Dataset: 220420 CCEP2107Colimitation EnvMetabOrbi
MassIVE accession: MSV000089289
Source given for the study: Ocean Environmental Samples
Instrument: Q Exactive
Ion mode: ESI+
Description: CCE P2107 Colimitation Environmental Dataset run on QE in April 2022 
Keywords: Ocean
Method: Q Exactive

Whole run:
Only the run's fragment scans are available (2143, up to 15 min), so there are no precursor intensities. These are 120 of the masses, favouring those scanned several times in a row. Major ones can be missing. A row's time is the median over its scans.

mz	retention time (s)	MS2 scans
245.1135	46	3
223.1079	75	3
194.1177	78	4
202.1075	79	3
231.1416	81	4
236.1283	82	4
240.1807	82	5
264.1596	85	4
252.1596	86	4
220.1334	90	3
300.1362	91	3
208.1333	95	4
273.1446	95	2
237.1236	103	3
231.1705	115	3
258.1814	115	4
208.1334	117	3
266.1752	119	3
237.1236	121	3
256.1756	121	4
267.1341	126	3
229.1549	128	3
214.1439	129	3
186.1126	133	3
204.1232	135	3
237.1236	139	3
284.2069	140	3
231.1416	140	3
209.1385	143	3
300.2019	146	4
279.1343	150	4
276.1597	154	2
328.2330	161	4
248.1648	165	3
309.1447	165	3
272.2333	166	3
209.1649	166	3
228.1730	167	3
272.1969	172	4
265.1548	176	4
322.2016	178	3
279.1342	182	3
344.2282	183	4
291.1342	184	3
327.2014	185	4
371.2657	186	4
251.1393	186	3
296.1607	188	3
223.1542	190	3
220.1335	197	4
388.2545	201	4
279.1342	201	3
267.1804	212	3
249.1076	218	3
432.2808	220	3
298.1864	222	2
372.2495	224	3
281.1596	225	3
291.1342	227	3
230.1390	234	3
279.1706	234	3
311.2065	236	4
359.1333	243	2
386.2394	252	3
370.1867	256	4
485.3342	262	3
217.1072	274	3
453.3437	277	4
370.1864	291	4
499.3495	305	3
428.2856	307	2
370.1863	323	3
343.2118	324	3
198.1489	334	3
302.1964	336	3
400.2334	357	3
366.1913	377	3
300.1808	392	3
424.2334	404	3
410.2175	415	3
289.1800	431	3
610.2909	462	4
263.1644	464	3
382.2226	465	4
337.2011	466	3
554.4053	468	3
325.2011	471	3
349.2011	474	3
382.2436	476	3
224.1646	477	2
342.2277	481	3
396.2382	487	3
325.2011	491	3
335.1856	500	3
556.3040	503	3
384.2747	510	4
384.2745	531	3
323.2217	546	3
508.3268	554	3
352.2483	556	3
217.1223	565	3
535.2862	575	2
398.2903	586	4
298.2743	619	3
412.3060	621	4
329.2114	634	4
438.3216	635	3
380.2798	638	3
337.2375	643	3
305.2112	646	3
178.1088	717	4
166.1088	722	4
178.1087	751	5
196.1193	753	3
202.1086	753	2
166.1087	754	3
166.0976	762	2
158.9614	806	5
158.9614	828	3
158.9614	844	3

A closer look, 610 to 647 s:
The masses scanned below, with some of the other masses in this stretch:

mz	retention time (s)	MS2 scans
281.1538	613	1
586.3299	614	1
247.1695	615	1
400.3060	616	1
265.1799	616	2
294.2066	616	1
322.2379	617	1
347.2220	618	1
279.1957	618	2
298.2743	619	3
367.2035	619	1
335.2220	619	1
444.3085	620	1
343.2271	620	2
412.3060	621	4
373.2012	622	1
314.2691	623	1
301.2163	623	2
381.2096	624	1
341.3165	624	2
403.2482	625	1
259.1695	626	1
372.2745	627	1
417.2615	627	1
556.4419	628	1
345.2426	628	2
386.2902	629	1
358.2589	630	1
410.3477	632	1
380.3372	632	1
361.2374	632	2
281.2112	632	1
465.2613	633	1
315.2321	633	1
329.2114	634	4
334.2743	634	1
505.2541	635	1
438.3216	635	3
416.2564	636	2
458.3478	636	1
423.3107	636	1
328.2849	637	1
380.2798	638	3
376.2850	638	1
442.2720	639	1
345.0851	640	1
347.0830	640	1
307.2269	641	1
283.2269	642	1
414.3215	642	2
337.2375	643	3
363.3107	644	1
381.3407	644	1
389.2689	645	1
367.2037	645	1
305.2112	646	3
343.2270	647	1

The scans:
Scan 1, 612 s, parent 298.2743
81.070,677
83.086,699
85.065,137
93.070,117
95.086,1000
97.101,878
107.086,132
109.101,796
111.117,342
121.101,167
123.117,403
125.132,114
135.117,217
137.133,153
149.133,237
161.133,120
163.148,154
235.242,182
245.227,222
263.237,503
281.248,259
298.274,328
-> The ion is C18H36NO2+. Likely class: Fatty Acyls.
Assigned peaks:
- m/z 81.070 C6H9+
- m/z 83.086 C6H11+
- m/z 85.065 C5H9O+
- m/z 93.070 C7H9+
- m/z 95.086 C7H11+
- m/z 97.101 C7H13+
- m/z 107.086 C8H11+
- m/z 109.101 C8H13+
- m/z 111.117 C8H15+
- m/z 123.117 C9H15+
- m/z 125.132 C9H17+
- m/z 135.117 C10H15+
- m/z 137.133 C10H17+
- m/z 149.133 C11H17+
- m/z 161.133 C12H17+
- m/z 163.148 C12H19+
- m/z 235.242 C17H31+ loss of CH5NO2
- m/z 245.227 C18H29+ loss of 2 H2O + NH3
- m/z 263.237 C18H31O+ loss of H2O + NH3
- m/z 281.248 C18H33O2+ loss of NH3
- m/z 298.274 C18H36NO2+ precursor

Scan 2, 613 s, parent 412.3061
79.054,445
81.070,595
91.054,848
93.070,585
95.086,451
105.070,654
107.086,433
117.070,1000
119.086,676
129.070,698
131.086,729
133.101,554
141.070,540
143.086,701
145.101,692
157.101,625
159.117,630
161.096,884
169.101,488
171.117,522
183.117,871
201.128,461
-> The ion is C23H42NO5+.
Assigned peaks:
- m/z 79.054 C6H7+
- m/z 81.070 C6H9+
- m/z 91.054 C7H7+
- m/z 93.070 C7H9+
- m/z 95.086 C7H11+
- m/z 105.070 C8H9+
- m/z 107.086 C8H11+
- m/z 117.070 C9H9+
- m/z 119.086 C9H11+
- m/z 129.070 C10H9+
- m/z 131.086 C10H11+
- m/z 141.070 C11H9+
- m/z 143.086 C11H11+
- m/z 157.101 C12H13+
- m/z 159.117 C12H15+
- m/z 161.096 C11H13O+
- m/z 169.101 C13H13+
- m/z 171.117 C13H15+
- m/z 183.117 C14H15+
- m/z 201.128 C14H17O+

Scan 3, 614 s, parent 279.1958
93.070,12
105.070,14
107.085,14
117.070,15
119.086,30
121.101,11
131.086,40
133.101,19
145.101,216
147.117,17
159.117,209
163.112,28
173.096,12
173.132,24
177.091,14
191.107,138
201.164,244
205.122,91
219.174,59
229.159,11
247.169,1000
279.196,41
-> The ion is C17H27O3+.
Assigned peaks:
- m/z 159.117 C12H15+
- m/z 191.107 C12H15O2+ loss of C5H12O
- m/z 201.164 C15H21+ loss of C2H6O3
- m/z 205.122 C13H17O2+ loss of C4H10O
- m/z 219.174 C15H23O+ loss of C2H4O2
- m/z 247.169 C16H23O2+ loss of CH4O
- m/z 279.196 C17H27O3+ precursor

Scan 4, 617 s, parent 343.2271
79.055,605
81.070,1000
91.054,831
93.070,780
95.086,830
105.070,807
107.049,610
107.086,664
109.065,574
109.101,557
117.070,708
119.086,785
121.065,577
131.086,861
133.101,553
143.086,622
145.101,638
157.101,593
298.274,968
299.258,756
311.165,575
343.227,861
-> Ion C22H31O3+, likely [M+H]+ of C22H30O3; structure open.
Chance of each structure:
- Iloprost, CC#CCC(C)C(O)C=CC1C(O)CC2CC(=CCCCC(=O)O)CC21 as [M+H-H2O]+, p=0.11
- CC12CCC3C(CC(O)C45CC4CCC35C)C1CCC21C=CC(=O)O1 as [M+H]+, p=0.04
- CCC=CCC1OC1=CC=CCC=CCC=CCC=CCCC(=O)O as [M+H]+, p=0.03
- not listed, p=0.82
Assigned peaks:
- m/z 79.055 C6H7+
- m/z 81.070 C6H9+
- m/z 91.054 C7H7+
- m/z 93.070 C7H9+
- m/z 95.086 C7H11+
- m/z 105.070 C8H9+
- m/z 107.049 C7H7O+
- m/z 107.086 C8H11+
- m/z 109.065 C7H9O+
- m/z 109.101 C8H13+
- m/z 117.070 C9H9+
- m/z 119.086 C9H11+
- m/z 121.065 C8H9O+
- m/z 131.086 C10H11+
- m/z 143.086 C11H11+
- m/z 157.101 C12H13+
- m/z 343.227 C22H31O3+ precursor

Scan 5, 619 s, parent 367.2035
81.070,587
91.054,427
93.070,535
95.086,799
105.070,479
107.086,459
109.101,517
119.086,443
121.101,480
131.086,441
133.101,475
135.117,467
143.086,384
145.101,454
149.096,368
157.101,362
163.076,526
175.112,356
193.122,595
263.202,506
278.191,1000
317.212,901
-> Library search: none. No formula scored well. By mass alone: 157.101 C12H13+, 149.096 C10H13O+, 143.086 C11H11+, 135.117 C10H15+, 131.086 C10H11+, 119.086 C9H11+, 109.101 C8H13+, 107.086 C8H11+, 105.070 C8H9+, 95.086 C7H11+, 93.070 C7H9+, 91.054 C7H7+, 81.070 C6H9+. Commonly read as 91.054 (benzyl or tropylium), though other structures fit.

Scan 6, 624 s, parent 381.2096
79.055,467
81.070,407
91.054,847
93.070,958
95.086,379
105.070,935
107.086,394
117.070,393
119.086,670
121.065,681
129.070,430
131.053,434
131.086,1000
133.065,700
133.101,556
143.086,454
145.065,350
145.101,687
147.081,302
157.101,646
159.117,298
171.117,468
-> Precursor ion composition C21H33O4S+; no structure assigned.
Assigned peaks:
- m/z 79.055 C6H7+
- m/z 81.070 C6H9+
- m/z 91.054 C7H7+
- m/z 93.070 C7H9+
- m/z 95.086 C7H11+
- m/z 105.070 C8H9+
- m/z 107.086 C8H11+
- m/z 117.070 C9H9+
- m/z 119.086 C9H11+
- m/z 121.065 C8H9O+
- m/z 129.070 C10H9+
- m/z 131.053 C6H11OS+
- m/z 131.086 C10H11+
- m/z 133.065 C9H9O+
- m/z 143.086 C11H11+
- m/z 145.065 C10H9O+
- m/z 147.081 C10H11O+
- m/z 157.101 C12H13+
- m/z 159.117 C12H15+
- m/z 171.117 C13H15+

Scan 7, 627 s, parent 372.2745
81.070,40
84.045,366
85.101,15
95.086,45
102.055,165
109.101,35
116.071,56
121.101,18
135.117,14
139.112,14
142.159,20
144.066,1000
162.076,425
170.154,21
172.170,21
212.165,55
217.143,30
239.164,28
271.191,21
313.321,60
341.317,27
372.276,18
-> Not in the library, but it fragments like a known compound (CCCCCCCCCCCCCC(=O)NC(CCC(=O)O)C(=O)O) offset by +14.0157 = +CH2. Likely C20H37NO5, observed as [M+H]+. Probably one more CH2 (methylated form or homolog); the site is not known. The link is tentative.
Assigned peaks:
- m/z 81.070 C6H9+
- m/z 84.045 C4H6NO+
- m/z 85.101 C6H13+
- m/z 95.086 C7H11+
- m/z 102.055 C4H8NO2+
- m/z 109.101 C8H13+
- m/z 116.071 C5H10NO2+
- m/z 144.066 C6H10NO3+
- m/z 162.076 C6H12NO4+
- m/z 372.276 C20H38NO5+ precursor

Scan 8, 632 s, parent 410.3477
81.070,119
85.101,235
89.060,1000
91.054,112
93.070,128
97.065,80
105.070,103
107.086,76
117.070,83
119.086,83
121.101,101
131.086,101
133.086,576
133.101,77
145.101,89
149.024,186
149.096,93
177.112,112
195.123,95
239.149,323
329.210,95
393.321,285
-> Ion C21H48NO6+, likely [M+NH4]+ of C21H44O6; structure open. Likely class: Organooxygen compounds. A better scan would help confirm this.
Chance of each structure for C21H44O6 [M+NH4]+:
- 2-[2-[2-[2-(2-undecoxyethoxy)ethoxy]ethoxy]ethoxy]ethanol, CCCCCCCCCCCOCCOCCOCCOCCOCCO, p=0.16
- not listed, p=0.84
Assigned peaks:
- m/z 81.070 C6H9+
- m/z 85.101 C6H13+
- m/z 91.054 C7H7+
- m/z 93.070 C7H9+
- m/z 97.065 C6H9O+
- m/z 105.070 C8H9+
- m/z 107.086 C8H11+
- m/z 117.070 C9H9+
- m/z 119.086 C9H11+
- m/z 131.086 C10H11+
- m/z 149.096 C10H13O+
- m/z 195.123 C8H19O5+
- m/z 239.149 C10H23O6+
- m/z 393.321 C21H45O6+ loss of NH3

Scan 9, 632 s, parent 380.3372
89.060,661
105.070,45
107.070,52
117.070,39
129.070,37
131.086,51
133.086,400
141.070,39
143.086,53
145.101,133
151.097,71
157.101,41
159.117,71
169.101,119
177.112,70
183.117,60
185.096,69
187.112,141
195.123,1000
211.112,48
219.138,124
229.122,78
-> Likely 3,6,9,12-Tetraoxatetracosan-1-ol, CCCCCCCCCCCCOCCOCCOCCOCCO or a close isomer (C20H42O5, [M+NH4]+). Likely class: Organooxygen compounds.
Chance of each structure for C20H42O5 [M+NH4]+:
- 3,6,9,12-Tetraoxatetracosan-1-ol, CCCCCCCCCCCCOCCOCCOCCOCCO, p=0.10
- 2-[2-[2-(2-dodecan-2-yloxyethoxy)ethoxy]ethoxy]ethanol, CCCCCCCCCCC(C)OCCOCCOCCOCCO, p=0.04
- not listed, p=0.86
Assigned peaks:
- m/z 105.070 C8H9+
- m/z 107.070 C4H11O3+
- m/z 131.086 C10H11+
- m/z 151.097 C6H15O4+
- m/z 159.117 C12H15+
- m/z 195.123 C8H19O5+

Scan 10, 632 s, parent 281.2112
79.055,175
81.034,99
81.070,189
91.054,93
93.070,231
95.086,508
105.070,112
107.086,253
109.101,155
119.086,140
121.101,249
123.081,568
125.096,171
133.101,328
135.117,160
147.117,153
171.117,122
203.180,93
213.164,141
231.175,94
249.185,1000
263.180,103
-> A weak lead: FA 16:3;O methyl ester, C17H28O3, [M+H]+.
Assigned peaks:
- m/z 79.055 C6H7+
- m/z 81.034 C5H5O+
- m/z 81.070 C6H9+
- m/z 91.054 C7H7+
- m/z 93.070 C7H9+
- m/z 95.086 C7H11+
- m/z 105.070 C8H9+
- m/z 107.086 C8H11+
- m/z 109.101 C8H13+
- m/z 119.086 C9H11+
- m/z 123.081 C8H11O+
- m/z 125.096 C8H13O+
- m/z 135.117 C10H15+
- m/z 147.117 C11H15+
- m/z 203.180 C15H23+ loss of C2H6O3
- m/z 213.164 C16H21+
- m/z 231.175 C16H23O+
- m/z 249.185 C16H25O2+ loss of CH4O

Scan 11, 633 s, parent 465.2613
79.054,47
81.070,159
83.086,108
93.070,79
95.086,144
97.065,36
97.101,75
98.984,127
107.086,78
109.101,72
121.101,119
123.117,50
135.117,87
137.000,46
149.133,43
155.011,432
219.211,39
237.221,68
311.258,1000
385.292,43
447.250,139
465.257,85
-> Tentative composition C22H42O8P+.
Assigned peaks:
- m/z 79.054 C6H7+
- m/z 81.070 C6H9+
- m/z 83.086 C6H11+
- m/z 93.070 C7H9+
- m/z 95.086 C7H11+
- m/z 97.101 C7H13+
- m/z 98.984 H4O4P+
- m/z 107.086 C8H11+
- m/z 109.101 C8H13+
- m/z 123.117 C9H15+
- m/z 135.117 C10H15+
- m/z 137.000 C3H6O4P+
- m/z 149.133 C11H17+
- m/z 155.011 C3H8O5P+
- m/z 237.221 C16H29O+
- m/z 311.258 C19H35O3+
- m/z 447.250 C22H40O7P+ loss of H2O
- m/z 465.257 C22H42O8P+ precursor

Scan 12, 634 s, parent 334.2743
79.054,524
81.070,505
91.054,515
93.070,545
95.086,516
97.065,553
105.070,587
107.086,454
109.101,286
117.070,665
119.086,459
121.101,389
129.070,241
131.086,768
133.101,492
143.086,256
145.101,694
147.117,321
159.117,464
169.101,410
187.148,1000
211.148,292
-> Ion C21H36NO2+, likely [M+NH4]+ of C21H32O2; structure open.
Assigned peaks:
- m/z 79.054 C6H7+
- m/z 81.070 C6H9+
- m/z 91.054 C7H7+
- m/z 93.070 C7H9+
- m/z 95.086 C7H11+
- m/z 97.065 C6H9O+
- m/z 105.070 C8H9+
- m/z 107.086 C8H11+
- m/z 109.101 C8H13+
- m/z 117.070 C9H9+
- m/z 119.086 C9H11+
- m/z 129.070 C10H9+
- m/z 131.086 C10H11+
- m/z 143.086 C11H11+
- m/z 147.117 C11H15+
- m/z 159.117 C12H15+
- m/z 169.101 C13H13+
- m/z 187.148 C14H19+

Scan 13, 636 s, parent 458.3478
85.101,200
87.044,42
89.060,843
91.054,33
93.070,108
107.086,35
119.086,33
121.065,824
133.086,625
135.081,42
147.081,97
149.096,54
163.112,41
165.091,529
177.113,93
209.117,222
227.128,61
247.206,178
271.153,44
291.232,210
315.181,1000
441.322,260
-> Ion C25H48NO6+, likely [M+NH4]+ of C25H44O6; structure open. Likely class: Benzene and substituted derivatives.
Chance of each structure for C25H44O6 [M+NH4]+:
- CCCCCCC(C)(C)c1ccc(OCCOCCOCCOCCOCCO)cc1, p=0.28
- CCCCCCCCCc1ccc(OCCOCCOCCOCCOCCO)cc1, p=0.14
- not listed, p=0.58
Assigned peaks:
- m/z 85.101 C6H13+
- m/z 87.044 C4H7O2+
- m/z 93.070 C7H9+
- m/z 121.065 C8H9O+
- m/z 135.081 C9H11O+
- m/z 147.081 C10H11O+
- m/z 149.096 C10H13O+
- m/z 163.112 C11H15O+
- m/z 165.091 C10H13O2+
- m/z 209.117 C12H17O3+
- m/z 227.128 C12H19O4+
- m/z 247.206 C17H27O+
- m/z 271.153 C14H23O5+
- m/z 315.181 C16H27O6+
- m/z 441.322 C25H45O6+ loss of NH3

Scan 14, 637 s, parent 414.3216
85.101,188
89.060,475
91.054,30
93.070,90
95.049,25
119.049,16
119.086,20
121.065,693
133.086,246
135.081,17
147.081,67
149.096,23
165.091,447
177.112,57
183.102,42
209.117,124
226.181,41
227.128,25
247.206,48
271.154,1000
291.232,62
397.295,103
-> Ion C23H44NO5+, likely [M+NH4]+ of C23H40O5; structure open.
Assigned peaks:
- m/z 85.101 C6H13+
- m/z 93.070 C7H9+
- m/z 121.065 C8H9O+
- m/z 147.081 C10H11O+
- m/z 165.091 C10H13O2+
- m/z 183.102 C10H15O3+
- m/z 209.117 C12H17O3+
- m/z 226.181 C13H24NO2+
- m/z 271.154 C14H23O5+
- m/z 397.295 C23H41O5+ loss of NH3

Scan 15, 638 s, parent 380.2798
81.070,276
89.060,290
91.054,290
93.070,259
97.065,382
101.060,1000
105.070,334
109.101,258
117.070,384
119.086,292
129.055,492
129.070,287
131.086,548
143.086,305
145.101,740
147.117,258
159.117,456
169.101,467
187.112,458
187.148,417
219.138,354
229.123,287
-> Ion C22H38NO4+, likely [M+NH4]+ of C22H34O4; structure open.
Assigned peaks:
- m/z 81.070 C6H9+
- m/z 91.054 C7H7+
- m/z 93.070 C7H9+
- m/z 97.065 C6H9O+
- m/z 101.060 C5H9O2+
- m/z 105.070 C8H9+
- m/z 109.101 C8H13+
- m/z 117.070 C9H9+
- m/z 119.086 C9H11+
- m/z 129.055 C6H9O3+
- m/z 129.070 C10H9+
- m/z 131.086 C10H11+
- m/z 143.086 C11H11+
- m/z 147.117 C11H15+
- m/z 159.117 C12H15+
- m/z 169.101 C13H13+
- m/z 187.112 C13H15O+
- m/z 187.148 C14H19+
- m/z 219.138 C14H19O2+

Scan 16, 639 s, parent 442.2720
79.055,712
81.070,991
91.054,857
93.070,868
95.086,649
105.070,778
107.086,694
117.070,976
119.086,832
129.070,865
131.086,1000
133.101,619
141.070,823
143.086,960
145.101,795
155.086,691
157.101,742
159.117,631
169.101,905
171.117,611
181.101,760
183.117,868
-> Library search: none. Ranked ion formulas (unconfirmed): C23H41NO5P+, score 0.74. Top candidate: [M+H]+ of C23H40NO5P. If C23H41NO5P+: assigned ions: 183.117 C14H15+, 181.101 C14H13+, 171.117 C13H15+, 169.101 C13H13+, 159.117 C12H15+, 157.101 C12H13+, 155.086 C12H11+, 143.086 C11H11+, 141.070 C11H9+, 131.086 C10H11+, 129.070 C10H9+, 119.086 C9H11+, 117.070 C9H9+, 107.086 C8H11+, 105.070 C8H9+, 95.086 C7H11+, 93.070 C7H9+, 91.054 C7H7+, 81.070 C6H9+, 79.055 C6H7+.

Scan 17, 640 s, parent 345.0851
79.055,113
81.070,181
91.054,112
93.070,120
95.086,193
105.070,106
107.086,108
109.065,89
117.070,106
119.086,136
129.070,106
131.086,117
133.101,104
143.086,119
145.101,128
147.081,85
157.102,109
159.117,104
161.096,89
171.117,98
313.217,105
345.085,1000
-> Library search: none. Ranked ion formulas (unconfirmed): C14H18ClN2O6+, score 0.20; C13H18N2O7P+, score 0.14. By mass alone: 143.086 C11H11+, 131.086 C10H11+, 129.070 C10H9+, 119.086 C9H11+, 117.070 C9H9+, 109.065 C7H9O+, 107.086 C8H11+, 105.070 C8H9+, 95.086 C7H11+, 93.070 C7H9+, 91.054 C7H7+, 81.070 C6H9+, 79.055 C6H7+. Commonly read as 91.054 (benzyl or tropylium), though other structures fit.

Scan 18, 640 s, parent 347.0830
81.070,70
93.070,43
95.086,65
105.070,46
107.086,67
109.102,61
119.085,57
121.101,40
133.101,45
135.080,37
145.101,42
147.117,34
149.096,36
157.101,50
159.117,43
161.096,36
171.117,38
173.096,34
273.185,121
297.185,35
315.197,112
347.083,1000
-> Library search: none. No formula scored well. By mass alone: 135.080 C9H11O+, 119.085 C9H11+, 109.102 C8H13+, 107.086 C8H11+, 105.070 C8H9+, 95.086 C7H11+, 93.070 C7H9+, 81.070 C6H9+.

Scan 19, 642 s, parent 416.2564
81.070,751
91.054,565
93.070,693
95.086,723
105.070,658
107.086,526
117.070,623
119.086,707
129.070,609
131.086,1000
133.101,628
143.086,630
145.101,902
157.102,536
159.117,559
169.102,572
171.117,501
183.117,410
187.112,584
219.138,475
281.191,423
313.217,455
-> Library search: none. Ranked ion formulas (unconfirmed): C21H39NO5P+, score 0.25. By mass alone: 171.117 C13H15+, 169.102 C13H13+, 159.117 C12H15+, 157.102 C12H13+, 143.086 C11H11+, 131.086 C10H11+, 129.070 C10H9+, 119.086 C9H11+, 117.070 C9H9+, 107.086 C8H11+, 105.070 C8H9+, 95.086 C7H11+, 93.070 C7H9+, 91.054 C7H7+, 81.070 C6H9+. Commonly read as 91.054 (benzyl or tropylium), though other structures fit.

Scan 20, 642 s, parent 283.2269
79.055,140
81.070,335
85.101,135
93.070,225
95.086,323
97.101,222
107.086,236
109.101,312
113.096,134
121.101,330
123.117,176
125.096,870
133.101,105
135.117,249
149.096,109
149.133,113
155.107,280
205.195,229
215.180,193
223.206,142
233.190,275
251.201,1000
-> A weak lead: FA 16:2;O methyl ester, C17H30O3, [M+H]+.
Assigned peaks:
- m/z 79.055 C6H7+
- m/z 81.070 C6H9+
- m/z 85.101 C6H13+
- m/z 93.070 C7H9+
- m/z 95.086 C7H11+
- m/z 97.101 C7H13+
- m/z 107.086 C8H11+
- m/z 109.101 C8H13+
- m/z 113.096 C7H13O+
- m/z 123.117 C9H15+
- m/z 125.096 C8H13O+
- m/z 135.117 C10H15+
- m/z 149.096 C10H13O+
- m/z 149.133 C11H17+
- m/z 155.107 C9H15O2+
- m/z 205.195 C15H25+ loss of C2H6O3
- m/z 215.180 C16H23+
- m/z 223.206 C15H27O+ loss of C2H4O2
- m/z 233.190 C16H25O+
- m/z 251.201 C16H27O2+ loss of CH4O

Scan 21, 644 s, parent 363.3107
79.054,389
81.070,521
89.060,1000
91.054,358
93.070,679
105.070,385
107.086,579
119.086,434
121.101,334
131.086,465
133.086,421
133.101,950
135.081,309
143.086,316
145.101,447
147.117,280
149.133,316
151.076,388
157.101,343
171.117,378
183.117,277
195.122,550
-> Tentatively 3,6,9,12-Tetraoxatetracosan-1-ol, CCCCCCCCCCCCOCCOCCOCCOCCO or a related isomer (C20H42O5, [M+H]+).
Chance of each structure for C20H42O5 [M+H]+:
- 3,6,9,12-Tetraoxatetracosan-1-ol, CCCCCCCCCCCCOCCOCCOCCOCCO, p=0.10
- not listed, p=0.90
Assigned peaks:
- m/z 79.054 C6H7+
- m/z 81.070 C6H9+
- m/z 91.054 C7H7+
- m/z 93.070 C7H9+
- m/z 105.070 C8H9+
- m/z 107.086 C8H11+
- m/z 119.086 C9H11+
- m/z 131.086 C10H11+
- m/z 135.081 C9H11O+
- m/z 147.117 C11H15+
- m/z 149.133 C11H17+
- m/z 195.122 C8H19O5+

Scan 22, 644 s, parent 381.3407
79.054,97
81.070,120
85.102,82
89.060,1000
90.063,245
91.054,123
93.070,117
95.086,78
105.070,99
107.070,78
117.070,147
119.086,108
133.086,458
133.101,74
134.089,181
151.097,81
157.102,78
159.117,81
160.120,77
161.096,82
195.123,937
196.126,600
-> Tentatively 3,6,9,12-Tetraoxatetracosan-1-ol, CCCCCCCCCCCCOCCOCCOCCOCCO or a related isomer (C20H42O5, [M+NH4]+). Likely class: Organooxygen compounds. The selected precursor is its M+1 isotope peak.

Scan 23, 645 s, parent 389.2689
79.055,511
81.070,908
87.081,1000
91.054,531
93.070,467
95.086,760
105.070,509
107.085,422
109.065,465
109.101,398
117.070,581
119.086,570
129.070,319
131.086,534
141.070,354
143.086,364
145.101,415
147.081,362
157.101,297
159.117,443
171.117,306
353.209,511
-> The ion is C24H37O4+.
Assigned peaks:
- m/z 79.055 C6H7+
- m/z 81.070 C6H9+
- m/z 87.081 C5H11O+
- m/z 91.054 C7H7+
- m/z 93.070 C7H9+
- m/z 95.086 C7H11+
- m/z 105.070 C8H9+
- m/z 107.085 C8H11+
- m/z 109.065 C7H9O+
- m/z 109.101 C8H13+
- m/z 117.070 C9H9+
- m/z 119.086 C9H11+
- m/z 129.070 C10H9+
- m/z 131.086 C10H11+
- m/z 141.070 C11H9+
- m/z 143.086 C11H11+
- m/z 147.081 C10H11O+
- m/z 157.101 C12H13+
- m/z 159.117 C12H15+
- m/z 171.117 C13H15+

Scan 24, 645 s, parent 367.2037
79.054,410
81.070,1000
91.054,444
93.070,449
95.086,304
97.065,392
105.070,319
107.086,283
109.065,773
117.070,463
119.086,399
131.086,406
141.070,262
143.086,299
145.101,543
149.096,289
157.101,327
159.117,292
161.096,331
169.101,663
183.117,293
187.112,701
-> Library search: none. Ranked ion formulas (unconfirmed): C20H32O4P+, score 0.26. By mass alone: 169.101 C13H13+, 159.117 C12H15+, 157.101 C12H13+, 149.096 C10H13O+, 143.086 C11H11+, 141.070 C11H9+, 131.086 C10H11+, 119.086 C9H11+, 117.070 C9H9+, 109.065 C7H9O+, 107.086 C8H11+, 105.070 C8H9+, 97.065 C6H9O+, 95.086 C7H11+, 93.070 C7H9+, 91.054 C7H7+, 81.070 C6H9+, 79.054 C6H7+. Commonly read as 91.054 (benzyl or tropylium), though other structures fit.

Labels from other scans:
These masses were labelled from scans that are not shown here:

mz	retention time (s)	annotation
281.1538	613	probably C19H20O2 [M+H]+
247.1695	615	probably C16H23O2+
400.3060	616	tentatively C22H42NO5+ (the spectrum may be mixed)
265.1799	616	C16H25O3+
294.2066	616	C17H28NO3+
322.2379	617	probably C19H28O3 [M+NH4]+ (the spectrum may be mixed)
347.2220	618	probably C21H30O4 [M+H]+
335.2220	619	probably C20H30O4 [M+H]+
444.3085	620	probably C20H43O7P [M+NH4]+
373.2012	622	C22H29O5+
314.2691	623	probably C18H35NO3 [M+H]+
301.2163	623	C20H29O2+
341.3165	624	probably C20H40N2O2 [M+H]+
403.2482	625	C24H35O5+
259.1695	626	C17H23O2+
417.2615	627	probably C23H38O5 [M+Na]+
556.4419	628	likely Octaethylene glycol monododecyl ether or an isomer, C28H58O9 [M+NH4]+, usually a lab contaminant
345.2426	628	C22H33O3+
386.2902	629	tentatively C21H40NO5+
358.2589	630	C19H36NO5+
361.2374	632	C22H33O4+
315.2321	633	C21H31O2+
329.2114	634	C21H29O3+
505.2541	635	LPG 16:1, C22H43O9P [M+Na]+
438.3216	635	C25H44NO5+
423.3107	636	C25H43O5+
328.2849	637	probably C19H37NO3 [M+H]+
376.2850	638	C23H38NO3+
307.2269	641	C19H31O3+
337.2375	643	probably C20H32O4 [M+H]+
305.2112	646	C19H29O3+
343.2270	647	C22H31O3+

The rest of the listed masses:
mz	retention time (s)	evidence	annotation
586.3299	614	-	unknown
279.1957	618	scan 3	C17H27O3+
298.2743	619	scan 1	C18H36NO2+
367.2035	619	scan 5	unknown
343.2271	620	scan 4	probably C22H30O3 [M+H]+
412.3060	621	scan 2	C23H42NO5+
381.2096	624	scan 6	C21H33O4S+
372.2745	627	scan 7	probably C20H37NO5 [M+H]+
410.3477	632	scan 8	probably C21H44O6 [M+NH4]+
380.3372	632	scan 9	likely 3,6,9,12-Tetraoxatetracosan-1-ol or an isomer, C20H42O5 [M+NH4]+, usually a lab contaminant
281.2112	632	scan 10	tentatively FA 16:3;O methyl ester, C17H28O3 [M+H]+
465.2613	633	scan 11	tentatively C22H42O8P+
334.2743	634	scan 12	probably C21H32O2 [M+NH4]+
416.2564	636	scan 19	unknown
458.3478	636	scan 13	probably C25H44O6 [M+NH4]+
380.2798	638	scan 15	probably C22H34O4 [M+NH4]+
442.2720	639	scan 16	unknown
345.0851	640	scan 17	unknown
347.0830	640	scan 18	unknown
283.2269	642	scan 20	tentatively FA 16:2;O methyl ester, C17H30O3 [M+H]+
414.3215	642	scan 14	probably C23H40O5 [M+NH4]+
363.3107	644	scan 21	tentatively 3,6,9,12-Tetraoxatetracosan-1-ol or an isomer, C20H42O5 [M+H]+, usually a lab contaminant
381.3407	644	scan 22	perhaps an isotope peak of C20H46NO5+
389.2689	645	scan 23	C24H37O4+
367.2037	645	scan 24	unknown